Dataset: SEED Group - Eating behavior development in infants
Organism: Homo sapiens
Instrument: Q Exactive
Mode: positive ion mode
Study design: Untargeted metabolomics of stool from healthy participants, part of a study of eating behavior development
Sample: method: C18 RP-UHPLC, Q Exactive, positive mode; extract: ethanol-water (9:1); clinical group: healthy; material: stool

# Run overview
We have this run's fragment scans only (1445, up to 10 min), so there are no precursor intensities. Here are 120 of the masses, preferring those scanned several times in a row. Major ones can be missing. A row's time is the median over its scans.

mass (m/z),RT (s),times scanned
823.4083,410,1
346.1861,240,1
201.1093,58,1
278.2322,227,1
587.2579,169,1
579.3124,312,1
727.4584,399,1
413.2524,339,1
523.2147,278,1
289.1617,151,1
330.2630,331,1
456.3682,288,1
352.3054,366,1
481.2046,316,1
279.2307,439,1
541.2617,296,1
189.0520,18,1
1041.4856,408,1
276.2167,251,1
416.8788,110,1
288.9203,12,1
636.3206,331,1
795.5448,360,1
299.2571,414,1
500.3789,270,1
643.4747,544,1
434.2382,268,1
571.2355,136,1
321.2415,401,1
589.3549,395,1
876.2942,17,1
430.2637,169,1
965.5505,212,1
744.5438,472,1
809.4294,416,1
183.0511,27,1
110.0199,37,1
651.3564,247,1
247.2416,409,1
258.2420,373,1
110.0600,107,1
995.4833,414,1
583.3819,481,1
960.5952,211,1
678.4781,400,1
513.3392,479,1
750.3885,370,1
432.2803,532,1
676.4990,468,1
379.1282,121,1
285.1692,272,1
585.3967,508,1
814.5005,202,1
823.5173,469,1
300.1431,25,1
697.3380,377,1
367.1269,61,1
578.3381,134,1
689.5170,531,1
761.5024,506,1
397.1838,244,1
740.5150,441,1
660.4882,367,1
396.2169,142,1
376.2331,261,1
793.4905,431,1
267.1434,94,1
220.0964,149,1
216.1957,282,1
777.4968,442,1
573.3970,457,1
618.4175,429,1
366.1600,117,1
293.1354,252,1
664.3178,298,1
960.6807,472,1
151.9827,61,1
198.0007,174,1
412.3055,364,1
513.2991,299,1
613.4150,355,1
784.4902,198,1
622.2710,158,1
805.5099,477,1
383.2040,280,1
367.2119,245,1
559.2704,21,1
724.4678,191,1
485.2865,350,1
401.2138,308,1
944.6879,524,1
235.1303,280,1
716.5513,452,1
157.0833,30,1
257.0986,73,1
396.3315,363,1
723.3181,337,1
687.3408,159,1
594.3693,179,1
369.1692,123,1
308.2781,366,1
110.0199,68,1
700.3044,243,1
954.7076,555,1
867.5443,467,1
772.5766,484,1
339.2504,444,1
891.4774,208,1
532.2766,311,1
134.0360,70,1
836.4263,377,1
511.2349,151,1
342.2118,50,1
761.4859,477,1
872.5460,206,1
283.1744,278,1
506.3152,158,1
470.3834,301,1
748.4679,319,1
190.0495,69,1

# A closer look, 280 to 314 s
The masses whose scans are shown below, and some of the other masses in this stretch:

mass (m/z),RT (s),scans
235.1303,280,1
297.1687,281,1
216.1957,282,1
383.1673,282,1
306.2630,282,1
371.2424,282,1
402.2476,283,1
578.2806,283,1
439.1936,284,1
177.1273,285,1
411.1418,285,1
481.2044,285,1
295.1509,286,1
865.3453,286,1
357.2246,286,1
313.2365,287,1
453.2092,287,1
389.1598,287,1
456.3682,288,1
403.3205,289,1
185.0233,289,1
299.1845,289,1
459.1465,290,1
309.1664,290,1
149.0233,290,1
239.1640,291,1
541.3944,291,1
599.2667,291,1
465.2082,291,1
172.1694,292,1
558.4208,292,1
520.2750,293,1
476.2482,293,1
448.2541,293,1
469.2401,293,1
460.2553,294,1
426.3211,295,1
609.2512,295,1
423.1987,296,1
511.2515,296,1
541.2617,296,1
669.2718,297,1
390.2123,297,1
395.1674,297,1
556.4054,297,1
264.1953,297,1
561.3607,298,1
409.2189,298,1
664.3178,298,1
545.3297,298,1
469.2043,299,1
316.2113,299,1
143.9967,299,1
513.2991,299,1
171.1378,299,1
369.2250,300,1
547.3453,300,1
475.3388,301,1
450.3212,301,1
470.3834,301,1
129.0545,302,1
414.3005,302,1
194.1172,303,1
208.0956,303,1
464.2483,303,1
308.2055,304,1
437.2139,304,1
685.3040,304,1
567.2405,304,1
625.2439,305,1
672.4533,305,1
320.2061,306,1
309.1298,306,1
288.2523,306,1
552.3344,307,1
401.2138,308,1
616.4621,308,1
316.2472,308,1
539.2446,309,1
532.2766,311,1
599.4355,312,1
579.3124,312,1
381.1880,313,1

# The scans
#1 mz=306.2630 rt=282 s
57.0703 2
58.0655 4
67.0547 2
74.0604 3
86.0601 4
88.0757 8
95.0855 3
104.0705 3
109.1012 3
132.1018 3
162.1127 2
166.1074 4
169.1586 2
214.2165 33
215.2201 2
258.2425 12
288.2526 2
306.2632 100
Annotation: Tentative composition C16H36NO4+. (p = 0.89).
Peak assignments: 306.2632 = C16H36NO4+ (precursor) | 288.2526 = C16H34NO3+ (H2O lost) | 258.2425 = C15H32NO2+ (CH4O2 lost) | 214.2165 = C13H28NO+ (C3H8O3 lost) | 166.1074 = C6H16NO4+ | 162.1127 = C7H16NO3+ | 132.1018 = C6H14NO2+ | 109.1012 = C8H13+ | 104.0705 = C4H10NO2+ | 95.0855 = C7H11+ | 88.0757 = C4H10NO+ | 86.0601 = C4H8NO+ | 74.0604 = C3H8NO+ | 67.0547 = C5H7+ | 58.0655 = C3H8N+ | 57.0703 = C4H9+

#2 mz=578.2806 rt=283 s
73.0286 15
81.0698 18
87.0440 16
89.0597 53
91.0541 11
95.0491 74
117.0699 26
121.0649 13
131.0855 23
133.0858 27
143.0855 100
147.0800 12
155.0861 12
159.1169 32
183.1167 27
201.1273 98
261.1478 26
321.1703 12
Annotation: C26H44NO13+; most likely C26H40O13 as [M+NH4]+. No structure assigned. (p = 0.99).
Peak assignments: 321.1703 = C18H25O5+ | 261.1478 = C16H21O3+ | 201.1273 = C14H17O+ | 183.1167 = C14H15+ | 159.1169 = C12H15+ | 155.0861 = C12H11+ | 147.0800 = C10H11O+ | 143.0855 = C11H11+ | 131.0855 = C10H11+ | 121.0649 = C8H9O+ | 117.0699 = C9H9+ | 95.0491 = C6H7O+ | 91.0541 = C7H7+ | 89.0597 = C4H9O2+ | 87.0440 = C4H7O2+ | 81.0698 = C6H9+ | 73.0286 = C3H5O2+

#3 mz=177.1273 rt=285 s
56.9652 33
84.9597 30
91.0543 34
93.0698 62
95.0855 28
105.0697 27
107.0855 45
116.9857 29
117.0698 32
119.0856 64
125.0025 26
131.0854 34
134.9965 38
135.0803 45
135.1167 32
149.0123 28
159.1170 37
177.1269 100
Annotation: Composition C12H17O+; not identified further. (p = 1.00).
Peak assignments: 177.1269 = C12H17O+ (precursor) | 159.1170 = C12H15+ (H2O lost) | 135.1167 = C10H15+ (C2H2O lost) | 135.0803 = C9H11O+ (C3H6 lost) | 131.0854 = C10H11+ (C2H6O lost) | 119.0856 = C9H11+ (C3H6O lost) | 117.0698 = C9H9+ (C3H8O lost) | 107.0855 = C8H11+ (C4H6O lost) | 105.0697 = C8H9+ (C4H8O lost) | 95.0855 = C7H11+ (C5H6O lost) | 93.0698 = C7H9+ (C5H8O lost) | 91.0543 = C7H7+ (C5H10O lost)

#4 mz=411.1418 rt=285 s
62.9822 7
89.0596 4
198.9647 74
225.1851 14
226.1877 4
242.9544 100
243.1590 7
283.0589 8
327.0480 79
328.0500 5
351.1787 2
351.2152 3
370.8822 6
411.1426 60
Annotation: Candidate ion formulas, none certain: C16H28O10P+ 0.24.

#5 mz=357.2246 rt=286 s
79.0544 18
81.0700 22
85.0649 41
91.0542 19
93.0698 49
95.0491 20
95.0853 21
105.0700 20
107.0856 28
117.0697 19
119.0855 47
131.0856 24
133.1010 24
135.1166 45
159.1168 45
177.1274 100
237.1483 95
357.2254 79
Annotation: Tentative composition C17H34NaO6+. This ion alone may not settle the call. (p = 0.88).
Peak assignments: 357.2254 = C17H34NaO6+ (precursor) | 237.1483 = C14H21O3+ | 177.1274 = C12H17O+ | 159.1168 = C12H15+ | 135.1166 = C10H15+ | 131.0856 = C10H11+ | 119.0855 = C9H11+ | 117.0697 = C9H9+ | 107.0856 = C8H11+ | 105.0700 = C8H9+ | 95.0853 = C7H11+ | 95.0491 = C6H7O+ | 93.0698 = C7H9+ | 91.0542 = C7H7+ | 85.0649 = C5H9O+ | 81.0700 = C6H9+ | 79.0544 = C6H7+

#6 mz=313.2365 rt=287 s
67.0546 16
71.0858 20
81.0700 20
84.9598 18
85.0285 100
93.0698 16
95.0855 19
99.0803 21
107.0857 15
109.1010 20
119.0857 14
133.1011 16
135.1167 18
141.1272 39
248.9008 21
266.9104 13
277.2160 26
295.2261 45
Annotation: Composition C18H33O4+; not identified further. (p = 0.99).
Peak assignments: 295.2261 = C18H31O3+ (H2O lost) | 277.2160 = C18H29O2+ (2 H2O lost) | 141.1272 = C9H17O+ | 135.1167 = C10H15+ | 119.0857 = C9H11+ | 109.1010 = C8H13+ | 107.0857 = C8H11+ | 99.0803 = C6H11O+ | 95.0855 = C7H11+ | 93.0698 = C7H9+ | 85.0285 = C4H5O2+ | 81.0700 = C6H9+ | 71.0858 = C5H11+ | 67.0546 = C5H7+

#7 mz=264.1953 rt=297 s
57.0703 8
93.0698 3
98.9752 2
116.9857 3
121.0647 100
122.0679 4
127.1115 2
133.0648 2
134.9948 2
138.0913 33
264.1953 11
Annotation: Level 2: C16H25NO2 | [M+H]+ | CCCCCCCC(=O)NCCc1ccc(O)cc1.
Peak assignments: 264.1953 = C16H26NO2+ (precursor) | 138.0913 = C8H12NO+ | 127.1115 = C8H15O+ | 121.0647 = C8H9O+ | 93.0698 = C7H9+ | 57.0703 = C4H9+ (*CCCC)

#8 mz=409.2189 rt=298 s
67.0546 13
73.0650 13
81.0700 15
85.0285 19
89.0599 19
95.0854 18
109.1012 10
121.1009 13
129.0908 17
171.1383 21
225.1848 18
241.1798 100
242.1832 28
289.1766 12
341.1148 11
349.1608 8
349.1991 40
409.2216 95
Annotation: Tentative composition C20H34NaO7+. (p = 0.78).
Peak assignments: 409.2216 = C20H34NaO7+ (precursor) | 349.1991 = C18H30NaO5+ (C2H4O2 lost) | 349.1608 = C17H26NaO6+ (C3H8O lost) | 289.1766 = C16H26NaO3+ | 241.1798 = C14H25O3+ | 225.1848 = C14H25O2+ | 171.1383 = C10H19O2+ | 129.0908 = C7H13O2+ | 121.1009 = C9H13+ | 109.1012 = C8H13+ | 95.0854 = C7H11+ | 89.0599 = C4H9O2+ | 85.0285 = C4H5O2+ | 81.0700 = C6H9+ | 73.0650 = C4H9O+ | 67.0546 = C5H7+

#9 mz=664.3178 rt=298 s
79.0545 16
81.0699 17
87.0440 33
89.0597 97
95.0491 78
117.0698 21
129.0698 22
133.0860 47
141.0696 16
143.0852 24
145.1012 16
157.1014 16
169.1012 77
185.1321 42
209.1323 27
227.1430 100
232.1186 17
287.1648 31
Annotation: C30H50NO15+; most likely C30H46O15 as [M+NH4]+. No structure assigned. (p = 0.88).
Peak assignments: 287.1648 = C18H23O3+ | 232.1186 = C10H18NO5+ | 227.1430 = C16H19O+ | 209.1323 = C16H17+ | 185.1321 = C14H17+ | 169.1012 = C13H13+ | 157.1014 = C12H13+ | 145.1012 = C11H13+ | 143.0852 = C11H11+ | 141.0696 = C11H9+ | 129.0698 = C10H9+ | 117.0698 = C9H9+ | 95.0491 = C6H7O+ | 89.0597 = C4H9O2+ | 87.0440 = C4H7O2+ | 81.0699 = C6H9+ | 79.0545 = C6H7+

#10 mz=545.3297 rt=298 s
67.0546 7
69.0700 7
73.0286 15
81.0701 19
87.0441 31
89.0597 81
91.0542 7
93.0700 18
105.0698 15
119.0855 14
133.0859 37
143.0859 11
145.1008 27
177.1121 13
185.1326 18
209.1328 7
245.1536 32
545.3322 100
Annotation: Fragments with one fitting formula: 145.1008 C11H13+, 143.0859 C11H11+, 119.0855 C9H11+, 105.0698 C8H9+, 93.0700 C7H9+, 91.0542 C7H7+, 89.0597 C4H9O2+, 87.0441 C4H7O2+, 81.0701 C6H9+, 73.0286 C3H5O2+, 69.0700 C5H9+, 67.0546 C5H7+. Candidate ion formulas, none certain: C28H49O10+ 0.42.

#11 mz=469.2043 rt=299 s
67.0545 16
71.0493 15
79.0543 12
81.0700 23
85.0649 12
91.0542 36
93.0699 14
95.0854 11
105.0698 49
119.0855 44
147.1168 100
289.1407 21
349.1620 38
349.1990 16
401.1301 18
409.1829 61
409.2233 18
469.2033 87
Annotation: C21H34NaO10+; most likely C21H34O10 as [M+Na]+. No structure assigned. (p = 0.90). Class: Carboxylic acids and derivatives.
Peak assignments: 469.2033 = C21H34NaO10+ (precursor) | 409.1829 = C19H30NaO8+ (C2H4O2 lost) | 349.1620 = C17H26NaO6+ | 289.1407 = C15H22NaO4+ | 147.1168 = C11H15+ | 119.0855 = C9H11+ | 105.0698 = C8H9+ | 95.0854 = C7H11+ | 93.0699 = C7H9+ | 91.0542 = C7H7+ | 85.0649 = C5H9O+ | 81.0700 = C6H9+ | 79.0543 = C6H7+ | 71.0493 = C4H7O+ | 67.0545 = C5H7+

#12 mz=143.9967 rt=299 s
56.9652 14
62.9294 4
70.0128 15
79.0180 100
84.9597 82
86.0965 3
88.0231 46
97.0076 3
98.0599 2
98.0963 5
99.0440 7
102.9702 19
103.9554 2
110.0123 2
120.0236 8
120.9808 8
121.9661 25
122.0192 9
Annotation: Fragments with one fitting formula: 79.0180 C5H3O+.

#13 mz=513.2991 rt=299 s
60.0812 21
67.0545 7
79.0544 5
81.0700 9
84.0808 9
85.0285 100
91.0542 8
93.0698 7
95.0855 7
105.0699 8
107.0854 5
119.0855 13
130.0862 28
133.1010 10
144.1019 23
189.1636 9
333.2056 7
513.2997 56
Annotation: Fragments with one fitting formula: 144.1019 C7H14NO2+, 130.0862 C6H12NO2+, 119.0855 C9H11+, 107.0854 C8H11+, 105.0699 C8H9+, 95.0855 C7H11+, 93.0698 C7H9+, 91.0542 C7H7+, 85.0285 C4H5O2+, 84.0808 C5H10N+, 81.0700 C6H9+, 79.0544 C6H7+, 67.0545 C5H7+, 60.0812 C3H10N+. Candidate ion formulas, none certain: C26H45N2O6S+ 0.32.

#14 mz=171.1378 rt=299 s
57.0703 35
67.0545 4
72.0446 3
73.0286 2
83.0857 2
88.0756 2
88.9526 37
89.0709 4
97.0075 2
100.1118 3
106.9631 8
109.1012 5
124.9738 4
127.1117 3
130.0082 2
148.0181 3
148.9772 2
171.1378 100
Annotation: Composition C10H19O2+; not identified further.

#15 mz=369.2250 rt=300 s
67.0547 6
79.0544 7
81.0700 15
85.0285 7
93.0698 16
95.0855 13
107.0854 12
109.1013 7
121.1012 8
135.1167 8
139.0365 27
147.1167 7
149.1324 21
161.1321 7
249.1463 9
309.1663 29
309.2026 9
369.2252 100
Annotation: Fragments with one fitting formula: 161.1321 C12H17+, 149.1324 C11H17+, 147.1167 C11H15+, 135.1167 C10H15+, 121.1012 C9H13+, 109.1013 C8H13+, 107.0854 C8H11+, 95.0855 C7H11+, 93.0698 C7H9+, 85.0285 C4H5O2+, 81.0700 C6H9+, 79.0544 C6H7+, 67.0547 C5H7+.

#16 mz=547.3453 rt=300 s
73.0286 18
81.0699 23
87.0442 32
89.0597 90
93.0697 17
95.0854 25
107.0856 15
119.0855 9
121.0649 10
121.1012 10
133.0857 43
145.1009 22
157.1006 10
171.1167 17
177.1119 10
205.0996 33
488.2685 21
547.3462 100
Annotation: C26H52NaO10+; most likely C26H52O10 as [M+Na]+. No structure assigned. This ion alone may not settle the call. (p = 0.76).
Peak assignments: 547.3462 = C26H52NaO10+ (precursor) | 177.1119 = C8H17O4+ | 171.1167 = C13H15+ | 157.1006 = C12H13+ | 145.1009 = C11H13+ | 121.1012 = C9H13+ | 121.0649 = C8H9O+ | 119.0855 = C9H11+ | 107.0856 = C8H11+ | 95.0854 = C7H11+ | 93.0697 = C7H9+ | 89.0597 = C4H9O2+ | 87.0442 = C4H7O2+ | 81.0699 = C6H9+ | 73.0286 = C3H5O2+

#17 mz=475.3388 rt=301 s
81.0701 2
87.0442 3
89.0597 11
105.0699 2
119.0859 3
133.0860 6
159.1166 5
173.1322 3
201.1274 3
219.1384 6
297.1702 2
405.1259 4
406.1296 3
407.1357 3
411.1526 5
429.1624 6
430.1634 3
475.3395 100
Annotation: C27H48NaO5+; most likely C27H48O5 as [M+Na]+. No structure assigned. (p = 0.79).
Peak assignments: 475.3395 = C27H48NaO5+ (precursor) | 297.1702 = C16H25O5+ | 219.1384 = C14H19O2+ | 201.1274 = C14H17O+ | 173.1322 = C13H17+ | 159.1166 = C12H15+ | 119.0859 = C9H11+ | 105.0699 = C8H9+ | 87.0442 = C4H7O2+ | 81.0701 = C6H9+

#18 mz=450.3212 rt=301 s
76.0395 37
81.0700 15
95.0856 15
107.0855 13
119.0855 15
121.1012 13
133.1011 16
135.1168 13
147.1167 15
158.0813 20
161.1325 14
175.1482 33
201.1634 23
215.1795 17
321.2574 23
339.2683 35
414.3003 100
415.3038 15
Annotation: C26H43NO5, seen as [M+H]+. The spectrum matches Glycoursodeoxycholic acid, CC(CCC(=O)NCC(=O)O)C1CCC2C3C(O)CC4CC(O)CCC4(C)C3CCC12C (MSI level 2). Alternative with the same formula: glycodeoxycholic acid (CC(CCC(=O)NCC(=O)O)C1CCC2C3CCC4CC(O)CCC4(C)C3CC(O)C12C).
Peak assignments: 414.3003 = C26H40NO3+ (2 H2O lost) | 339.2683 = C24H35O+ | 321.2574 = C24H33+ | 215.1795 = C16H23+ | 201.1634 = C15H21+ | 175.1482 = C13H19+ | 161.1325 = C12H17+ | 158.0813 = C7H12NO3+ | 147.1167 = C11H15+ | 135.1168 = C10H15+ | 121.1012 = C9H13+ | 119.0855 = C9H11+ | 107.0855 = C8H11+ | 95.0856 = C7H11+ | 81.0700 = C6H9+ | 76.0395 = C2H6NO2+

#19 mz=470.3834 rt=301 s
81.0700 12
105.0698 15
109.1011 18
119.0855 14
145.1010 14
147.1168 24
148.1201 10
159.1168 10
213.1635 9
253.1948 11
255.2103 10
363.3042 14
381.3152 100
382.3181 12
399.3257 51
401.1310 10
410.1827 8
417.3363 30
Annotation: Elutes with scan 17, and the two masses fit one molecule, C27H48O5, as [M+Na]+ there and [M+NH4]+ here. That would make the ion C27H52NO5+.
Possible structures for C27H48O5 [M+NH4]+ (probability): 5beta-Bufol, CC(CCCC(C)(O)CO)C1CCC2C3C(O)CC4CC(O)CCC4(C)C3CC(O)C12C, p=0.26 | 5b-Cholestane-3a,7a,12a,24,25-pentol, CC(CCC(O)C(C)(C)O)C1CCC2C3C(O)CC4CC(O)CCC4(C)C3CC(O)C12C, p=0.07 | 5b-Cholestane-3a,7a,12a,23R,25-pentol, CC(CC(O)CC(C)(C)O)C1CCC2C3C(O)CC4CC(O)CCC4(C)C3CC(O)C12C, p=0.04 | something else, p=0.63
Peak assignments: 417.3363 = C27H45O3+ (2 H2O + NH3 lost) | 399.3257 = C27H43O2+ | 381.3152 = C27H41O+ | 255.2103 = C19H27+ | 253.1948 = C19H25+ | 213.1635 = C16H21+ | 159.1168 = C12H15+ | 147.1168 = C11H15+ | 145.1010 = C11H13+ | 119.0855 = C9H11+ | 109.1011 = C8H13+ | 105.0698 = C8H9+ | 81.0700 = C6H9+

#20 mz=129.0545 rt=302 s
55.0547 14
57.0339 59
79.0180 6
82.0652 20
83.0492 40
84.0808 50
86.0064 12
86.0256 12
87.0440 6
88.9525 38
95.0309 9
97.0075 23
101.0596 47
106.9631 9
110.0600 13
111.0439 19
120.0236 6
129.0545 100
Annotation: Precursor loses H2O to 111.0439, CO to 101.0596, CH2O2 to 83.0492, C2H2O3 to 55.0547. Fragments with one fitting formula: 111.0439 C6H7O2+, 101.0596 C5H9O2+, 87.0440 C4H7O2+, 83.0492 C5H7O+, 57.0339 C3H5O+, 55.0547 C4H7+.

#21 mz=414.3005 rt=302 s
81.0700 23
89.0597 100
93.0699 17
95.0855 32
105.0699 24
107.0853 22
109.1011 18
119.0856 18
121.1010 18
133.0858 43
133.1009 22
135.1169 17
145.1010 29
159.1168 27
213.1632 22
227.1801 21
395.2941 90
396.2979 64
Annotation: Comes out with scan 18, and together they fit one molecule, C26H43NO5, as [M+H]+ there and [M+H-2H2O]+ here. The ion is then C26H40NO3+.
Peak assignments: 227.1801 = C17H23+ | 213.1632 = C16H21+ | 159.1168 = C12H15+ | 145.1010 = C11H13+ | 135.1169 = C10H15+ | 121.1010 = C9H13+ | 119.0856 = C9H11+ | 109.1011 = C8H13+ | 107.0853 = C8H11+ | 105.0699 = C8H9+ | 95.0855 = C7H11+ | 93.0699 = C7H9+ | 81.0700 = C6H9+

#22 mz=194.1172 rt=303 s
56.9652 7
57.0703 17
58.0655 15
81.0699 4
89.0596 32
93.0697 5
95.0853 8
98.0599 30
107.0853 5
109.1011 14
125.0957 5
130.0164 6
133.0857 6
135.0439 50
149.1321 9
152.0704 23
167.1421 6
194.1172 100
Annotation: C11H16NO2+; most likely C11H15NO2 as [M+H]+. No structure assigned. (p = 0.84).
Possible structures for C11H17NO3 [M+H-H2O]+ (probability): isoproterenol, CC(C)NCC(O)c1ccc(O)c(O)c1, p=0.14 | something else, p=0.86
Peak assignments: 194.1172 = C11H16NO2+ (precursor) | 152.0704 = C8H10NO2+ (C3H6 lost) | 135.0439 = C8H7O2+ (C3H9N lost) | 125.0957 = C8H13O+ (C3H3NO lost) | 109.1011 = C8H13+ (C3H3NO2 lost) | 107.0853 = C8H11+ (C3H5NO2 lost) | 98.0599 = C5H8NO+ (C6H8O lost) | 95.0853 = C7H11+ (C4H5NO2 lost) | 93.0697 = C7H9+ | 81.0699 = C6H9+ | 58.0655 = C3H8N+ | 57.0703 = C4H9+

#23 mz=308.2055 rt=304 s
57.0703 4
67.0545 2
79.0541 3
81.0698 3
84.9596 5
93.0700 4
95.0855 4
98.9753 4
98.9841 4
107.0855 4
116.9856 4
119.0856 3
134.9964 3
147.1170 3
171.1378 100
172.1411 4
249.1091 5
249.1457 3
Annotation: C14H30NO6+; most likely C14H26O6 as [M+NH4]+. No structure assigned. (p = 0.91).
Possible structures for C14H26O6 [M+NH4]+ (probability): 2-[2-(2-octanoyloxyethoxy)ethoxy]acetic acid, CCCCCCCC(=O)OCCOCCOCC(=O)O, p=0.49 | something else, p=0.51
Peak assignments: 171.1378 = C10H19O2+ | 107.0855 = C8H11+ | 57.0703 = C4H9+

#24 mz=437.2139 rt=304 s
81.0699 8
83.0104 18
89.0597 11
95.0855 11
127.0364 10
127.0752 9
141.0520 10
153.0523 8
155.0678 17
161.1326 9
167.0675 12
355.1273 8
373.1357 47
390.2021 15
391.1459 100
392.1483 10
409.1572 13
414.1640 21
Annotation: Tentative composition C21H34NaO8+. This ion alone may not settle the call.

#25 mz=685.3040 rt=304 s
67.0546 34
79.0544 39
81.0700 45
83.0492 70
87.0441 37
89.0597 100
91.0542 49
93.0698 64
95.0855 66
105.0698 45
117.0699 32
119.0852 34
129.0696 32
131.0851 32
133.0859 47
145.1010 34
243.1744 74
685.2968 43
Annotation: Candidate ion formulas, none certain: C33H49O15+ 0.70. Top candidate: [M+H]+ of C33H48O15. Under C33H49O15+: peaks explained: 243.1744 C17H23O+, 145.1010 C11H13+, 131.0851 C10H11+, 129.0696 C10H9+, 119.0852 C9H11+, 117.0699 C9H9+, 105.0698 C8H9+, 95.0855 C7H11+, 93.0698 C7H9+, 91.0542 C7H7+, 89.0597 C4H9O2+, 87.0441 C4H7O2+, 83.0492 C5H7O+, 81.0700 C6H9+, 79.0544 C6H7+, 67.0546 C5H7+.

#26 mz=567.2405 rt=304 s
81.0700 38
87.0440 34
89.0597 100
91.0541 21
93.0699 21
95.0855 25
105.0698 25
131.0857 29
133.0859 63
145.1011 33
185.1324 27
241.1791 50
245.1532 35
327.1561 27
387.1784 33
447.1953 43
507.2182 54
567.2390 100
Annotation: Tentative composition C26H40NaO12+. (p = 0.59).
Peak assignments: 567.2390 = C26H40NaO12+ (precursor) | 507.2182 = C24H36NaO10+ (C2H4O2 lost) | 387.1784 = C20H28NaO6+ | 327.1561 = C18H24NaO4+ | 245.1532 = C16H21O2+ | 241.1791 = C14H25O3+ | 185.1324 = C14H17+ | 145.1011 = C11H13+ | 131.0857 = C10H11+ | 105.0698 = C8H9+ | 95.0855 = C7H11+ | 93.0699 = C7H9+ | 91.0541 = C7H7+ | 89.0597 = C4H9O2+ | 87.0440 = C4H7O2+ | 81.0700 = C6H9+

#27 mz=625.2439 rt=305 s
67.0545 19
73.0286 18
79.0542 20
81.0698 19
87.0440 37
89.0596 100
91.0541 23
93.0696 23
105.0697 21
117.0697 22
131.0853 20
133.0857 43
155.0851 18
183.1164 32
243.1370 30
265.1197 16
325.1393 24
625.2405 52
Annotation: Fragments with one fitting formula: 155.0851 C12H11+, 131.0853 C10H11+, 117.0697 C9H9+, 105.0697 C8H9+, 93.0696 C7H9+, 91.0541 C7H7+, 89.0596 C4H9O2+, 87.0440 C4H7O2+, 81.0698 C6H9+, 79.0542 C6H7+, 73.0286 C3H5O2+, 67.0545 C5H7+. Candidate ion formulas, none certain: C28H42NaO14+ 0.16.

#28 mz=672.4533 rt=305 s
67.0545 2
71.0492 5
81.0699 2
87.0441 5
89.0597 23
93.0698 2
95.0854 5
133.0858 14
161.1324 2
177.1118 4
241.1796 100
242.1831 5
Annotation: C32H66NO13+; most likely C32H62O13 as [M+NH4]+. No structure assigned. (p = 0.86).
Peak assignments: 241.1796 = C14H25O3+ | 95.0854 = C7H11+ | 89.0597 = C4H9O2+ | 87.0441 = C4H7O2+ | 71.0492 = C4H7O+

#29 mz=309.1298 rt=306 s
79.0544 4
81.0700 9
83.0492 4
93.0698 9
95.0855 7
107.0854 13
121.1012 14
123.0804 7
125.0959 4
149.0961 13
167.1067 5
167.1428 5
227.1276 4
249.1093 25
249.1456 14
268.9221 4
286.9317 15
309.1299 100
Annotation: C14H22NaO6+; most likely C14H22O6 as [M+Na]+. No structure assigned. (p = 0.71).
Peak assignments: 309.1299 = C14H22NaO6+ (precursor) | 249.1093 = C12H18NaO4+ (C2H4O2 lost) | 227.1276 = C12H19O4+ (C2H3NaO2 lost) | 167.1428 = C11H19O+ | 167.1067 = C10H15O2+ | 149.0961 = C10H13O+ | 125.0959 = C8H13O+ | 123.0804 = C8H11O+ | 121.1012 = C9H13+ | 107.0854 = C8H11+ | 95.0855 = C7H11+ | 93.0698 = C7H9+ | 83.0492 = C5H7O+ | 81.0700 = C6H9+ | 79.0544 = C6H7+

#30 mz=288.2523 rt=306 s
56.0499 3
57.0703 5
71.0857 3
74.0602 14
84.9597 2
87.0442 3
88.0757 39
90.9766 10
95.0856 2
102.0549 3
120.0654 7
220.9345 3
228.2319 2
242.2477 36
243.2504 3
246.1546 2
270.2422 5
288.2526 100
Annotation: C16H34NO3+; most likely C16H33NO3 as [M+H]+. No structure assigned. (p = 0.96). Class: Carboxylic acids and derivatives.
Possible structures for C16H33NO3 [M+H]+ (probability): 2-[dodecyl(2-hydroxyethyl)amino]acetic acid, CCCCCCCCCCCCN(CCO)CC(=O)O, p=0.25 | something else, p=0.75
Peak assignments: 288.2526 = C16H34NO3+ (precursor) | 270.2422 = C16H32NO2+ (H2O lost) | 242.2477 = C15H32NO+ (CH2O2 lost) | 228.2319 = C14H30NO+ (C2H4O2 lost) | 120.0654 = C4H10NO3+ | 102.0549 = C4H8NO2+ | 95.0856 = C7H11+ | 88.0757 = C4H10NO+ | 87.0442 = C4H7O2+ | 74.0602 = C3H8NO+ | 71.0857 = C5H11+ | 57.0703 = C4H9+ | 56.0499 = C3H6N+

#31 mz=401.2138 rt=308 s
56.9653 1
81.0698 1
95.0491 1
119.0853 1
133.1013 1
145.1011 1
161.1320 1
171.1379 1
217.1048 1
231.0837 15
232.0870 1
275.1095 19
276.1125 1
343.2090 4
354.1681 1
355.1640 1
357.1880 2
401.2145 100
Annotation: C18H34NaO8+; most likely C18H34O8 as [M+Na]+. No structure assigned. (p = 0.98). Class: Carboxylic acids and derivatives.
Possible structures for C18H34O8 [M+Na]+ (probability): CCCCCCCC(=O)OCCOCCOCCOCCOCC(=O)O, p=0.48 | CCCCC(CC)C(=O)OCCOCCOCCOCCOCC(=O)O, p=0.25 | something else, p=0.27
Peak assignments: 401.2145 = C18H34NaO8+ (precursor) | 357.1880 = C16H30NaO7+ (C2H4O lost) | 343.2090 = C16H32NaO6+ (C2H2O2 lost) | 275.1095 = C10H20NaO7+ | 231.0837 = C8H16NaO6+ | 171.1379 = C10H19O2+ | 95.0491 = C6H7O+

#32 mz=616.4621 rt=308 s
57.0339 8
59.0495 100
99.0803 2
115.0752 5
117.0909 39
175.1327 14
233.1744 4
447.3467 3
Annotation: [M+NH4]+ of C30H62O11, probably PPG (10), CC(O)COC(C)COC(C)COC(C)COC(C)COC(C)COC(C)COC(C)COC(C)COC(C)CO. (p = 0.81). Class: Organooxygen compounds.
Possible structures for C30H62O11 [M+NH4]+ (probability): PPG (10), CC(O)COC(C)COC(C)COC(C)COC(C)COC(C)COC(C)COC(C)COC(C)COC(C)CO, p=0.81 | CC(O)COC(C)COC(C)COC(C)COC(C)COCC(C)OCC(C)OCC(C)OCC(C)OCC(C)O, p=0.06 | something else, p=0.13
Peak assignments: 233.1744 = C12H25O4+ | 175.1327 = C9H19O3+ | 117.0909 = C6H13O2+ | 115.0752 = C6H11O2+ | 59.0495 = C3H7O+ | 57.0339 = C3H5O+

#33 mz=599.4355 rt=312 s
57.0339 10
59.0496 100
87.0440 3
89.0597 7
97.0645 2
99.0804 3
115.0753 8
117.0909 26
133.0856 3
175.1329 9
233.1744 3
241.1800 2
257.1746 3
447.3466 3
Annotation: Appears at about the same time as scan 32, and together they fit one molecule, C30H62O11, as [M+NH4]+ there and [M+H]+ here. PPG (10), C30H62O11, [M+H]+, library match (level 2). SMILES CC(O)COC(C)COC(C)COC(C)COC(C)COC(C)COC(C)COC(C)COC(C)COC(C)CO Stereochemistry is not determined.
Peak assignments: 233.1744 = C12H25O4+ | 175.1329 = C9H19O3+ | 117.0909 = C6H13O2+ | 115.0753 = C6H11O2+ | 99.0804 = C6H11O+ | 59.0496 = C3H7O+ | 57.0339 = C3H5O+

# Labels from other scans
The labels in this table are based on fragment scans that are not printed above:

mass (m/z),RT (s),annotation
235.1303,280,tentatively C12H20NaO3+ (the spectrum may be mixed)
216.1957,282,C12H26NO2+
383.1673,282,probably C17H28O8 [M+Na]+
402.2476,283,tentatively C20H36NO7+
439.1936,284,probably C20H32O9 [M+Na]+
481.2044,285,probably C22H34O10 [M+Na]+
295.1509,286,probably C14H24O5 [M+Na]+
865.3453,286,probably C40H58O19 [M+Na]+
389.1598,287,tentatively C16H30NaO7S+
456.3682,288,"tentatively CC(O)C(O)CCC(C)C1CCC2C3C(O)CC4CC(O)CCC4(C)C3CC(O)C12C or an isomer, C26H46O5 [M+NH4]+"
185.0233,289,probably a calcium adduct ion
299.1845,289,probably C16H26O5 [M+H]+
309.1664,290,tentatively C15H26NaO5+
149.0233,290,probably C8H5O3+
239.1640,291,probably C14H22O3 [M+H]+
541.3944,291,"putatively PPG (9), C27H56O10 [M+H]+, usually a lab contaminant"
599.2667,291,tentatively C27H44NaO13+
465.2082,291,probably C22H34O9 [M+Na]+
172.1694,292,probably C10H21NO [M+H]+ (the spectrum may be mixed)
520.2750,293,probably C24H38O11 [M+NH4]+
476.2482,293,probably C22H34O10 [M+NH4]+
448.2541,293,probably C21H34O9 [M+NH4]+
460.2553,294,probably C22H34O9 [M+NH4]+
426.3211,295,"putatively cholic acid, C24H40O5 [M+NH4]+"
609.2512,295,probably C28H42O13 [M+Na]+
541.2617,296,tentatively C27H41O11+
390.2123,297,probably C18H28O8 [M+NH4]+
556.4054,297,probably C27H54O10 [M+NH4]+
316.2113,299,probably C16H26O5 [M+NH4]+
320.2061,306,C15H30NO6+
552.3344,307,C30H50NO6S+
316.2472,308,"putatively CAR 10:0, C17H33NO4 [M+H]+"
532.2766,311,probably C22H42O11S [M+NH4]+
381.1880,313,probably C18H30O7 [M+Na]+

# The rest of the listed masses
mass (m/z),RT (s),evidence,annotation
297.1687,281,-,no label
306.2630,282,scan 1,tentatively C16H36NO4+
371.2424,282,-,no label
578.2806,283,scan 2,probably C26H40O13 [M+NH4]+
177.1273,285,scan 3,C12H17O+
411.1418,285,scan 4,no label
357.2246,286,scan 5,tentatively C17H34NaO6+
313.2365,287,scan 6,C18H33O4+
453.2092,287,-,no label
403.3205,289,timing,probably [M+H-2H2O]+ of the molecule that gives 456.3682 (C26H46O5)
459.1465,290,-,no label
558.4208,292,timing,"probably [M+NH4]+ of the molecule that gives 541.3944 (putatively PPG (9)), usually a lab contaminant"
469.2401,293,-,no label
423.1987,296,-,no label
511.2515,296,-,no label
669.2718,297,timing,probably [M+Na]+ of the molecule that gives 664.3178 (C30H46O15)
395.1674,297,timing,probably [M+Na]+ of the molecule that gives 390.2123 (C18H28O8)
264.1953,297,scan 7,"putatively CCCCCCCC(=O)NCCc1ccc(O)cc1, C16H25NO2 [M+H]+"
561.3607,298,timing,probably [M+Na]+ of the molecule that gives 556.4054 (C27H54O10)
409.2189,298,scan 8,tentatively C20H34NaO7+
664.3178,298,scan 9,probably C30H46O15 [M+NH4]+
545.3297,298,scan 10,no label
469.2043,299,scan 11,probably C21H34O10 [M+Na]+
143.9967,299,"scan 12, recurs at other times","no label (perhaps background, or a peak's tail)"
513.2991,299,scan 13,no label
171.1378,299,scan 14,probably C10H19O2+
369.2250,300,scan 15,no label
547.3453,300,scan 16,probably C26H52O10 [M+Na]+
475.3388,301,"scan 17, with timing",probably [M+Na]+ of the molecule that gives 470.3834 (C27H48O5)
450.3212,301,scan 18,"putatively Glycoursodeoxycholic acid or an isomer, C26H43NO5 [M+H]+"
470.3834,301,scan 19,probably C27H48O5 [M+NH4]+
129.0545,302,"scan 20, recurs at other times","no label (perhaps background, or a peak's tail)"
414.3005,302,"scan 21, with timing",probably [M+H-2H2O]+ of the molecule that gives 450.3212 (putatively Glycoursodeoxycholic acid or an isomer)
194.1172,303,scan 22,probably C11H15NO2 [M+H]+
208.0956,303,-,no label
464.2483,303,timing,probably [M+NH4]+ of the molecule that gives 469.2043 (C21H34O10)
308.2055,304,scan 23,probably C14H26O6 [M+NH4]+
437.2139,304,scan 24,tentatively C21H34NaO8+
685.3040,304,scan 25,no label
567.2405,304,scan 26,tentatively C26H40NaO12+
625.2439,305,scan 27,no label
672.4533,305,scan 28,probably C32H62O13 [M+NH4]+
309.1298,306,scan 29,probably C14H22O6 [M+Na]+
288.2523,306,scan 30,probably C16H33NO3 [M+H]+
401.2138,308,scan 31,probably C18H34O8 [M+Na]+
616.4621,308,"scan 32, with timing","probably [M+NH4]+ of the molecule that gives 599.4355 (putatively PPG (10)), usually a lab contaminant"
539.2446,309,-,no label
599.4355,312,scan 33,"putatively PPG (10), C30H62O11 [M+H]+, usually a lab contaminant"
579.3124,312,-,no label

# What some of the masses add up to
- At 288 s, 2 masses probably come from one molecule, tentatively CC(O)C(O)CCC(C)C1CCC2C3C(O)CC4CC(O)CCC4(C)C3CC(O)C12C or an isomer (C26H46O5): 456.3682 [M+NH4]+ and 403.3205 [M+H-2H2O]+.
- At 291 s, 2 masses probably come from one molecule, putatively PPG (9) (C27H56O10), usually a lab contaminant: 541.3944 [M+H]+ and 558.4208 [M+NH4]+.
- At 297 s, 2 masses probably come from one molecule, C18H28O8: 390.2123 [M+NH4]+ and 395.1674 [M+Na]+.
- At 297 s, 2 masses probably come from one molecule, C27H54O10: 556.4054 [M+NH4]+ and 561.3607 [M+Na]+.
- At 298 s, 2 masses probably come from one molecule, C30H46O15: 664.3178 [M+NH4]+ and 669.2718 [M+Na]+.
- At 299 s, 2 masses probably come from one molecule, C21H34O10: 469.2043 [M+Na]+ and 464.2483 [M+NH4]+.
- At 301 s, 2 masses probably come from one molecule, putatively Glycoursodeoxycholic acid or an isomer (C26H43NO5): 450.3212 [M+H]+ and 414.3005 [M+H-2H2O]+.
- At 301 s, 2 masses probably come from one molecule, C27H48O5: 470.3834 [M+NH4]+ and 475.3388 [M+Na]+.
- At 312 s, 2 masses probably come from one molecule, putatively PPG (10) (C30H62O11), usually a lab contaminant: 599.4355 [M+H]+ and 616.4621 [M+NH4]+.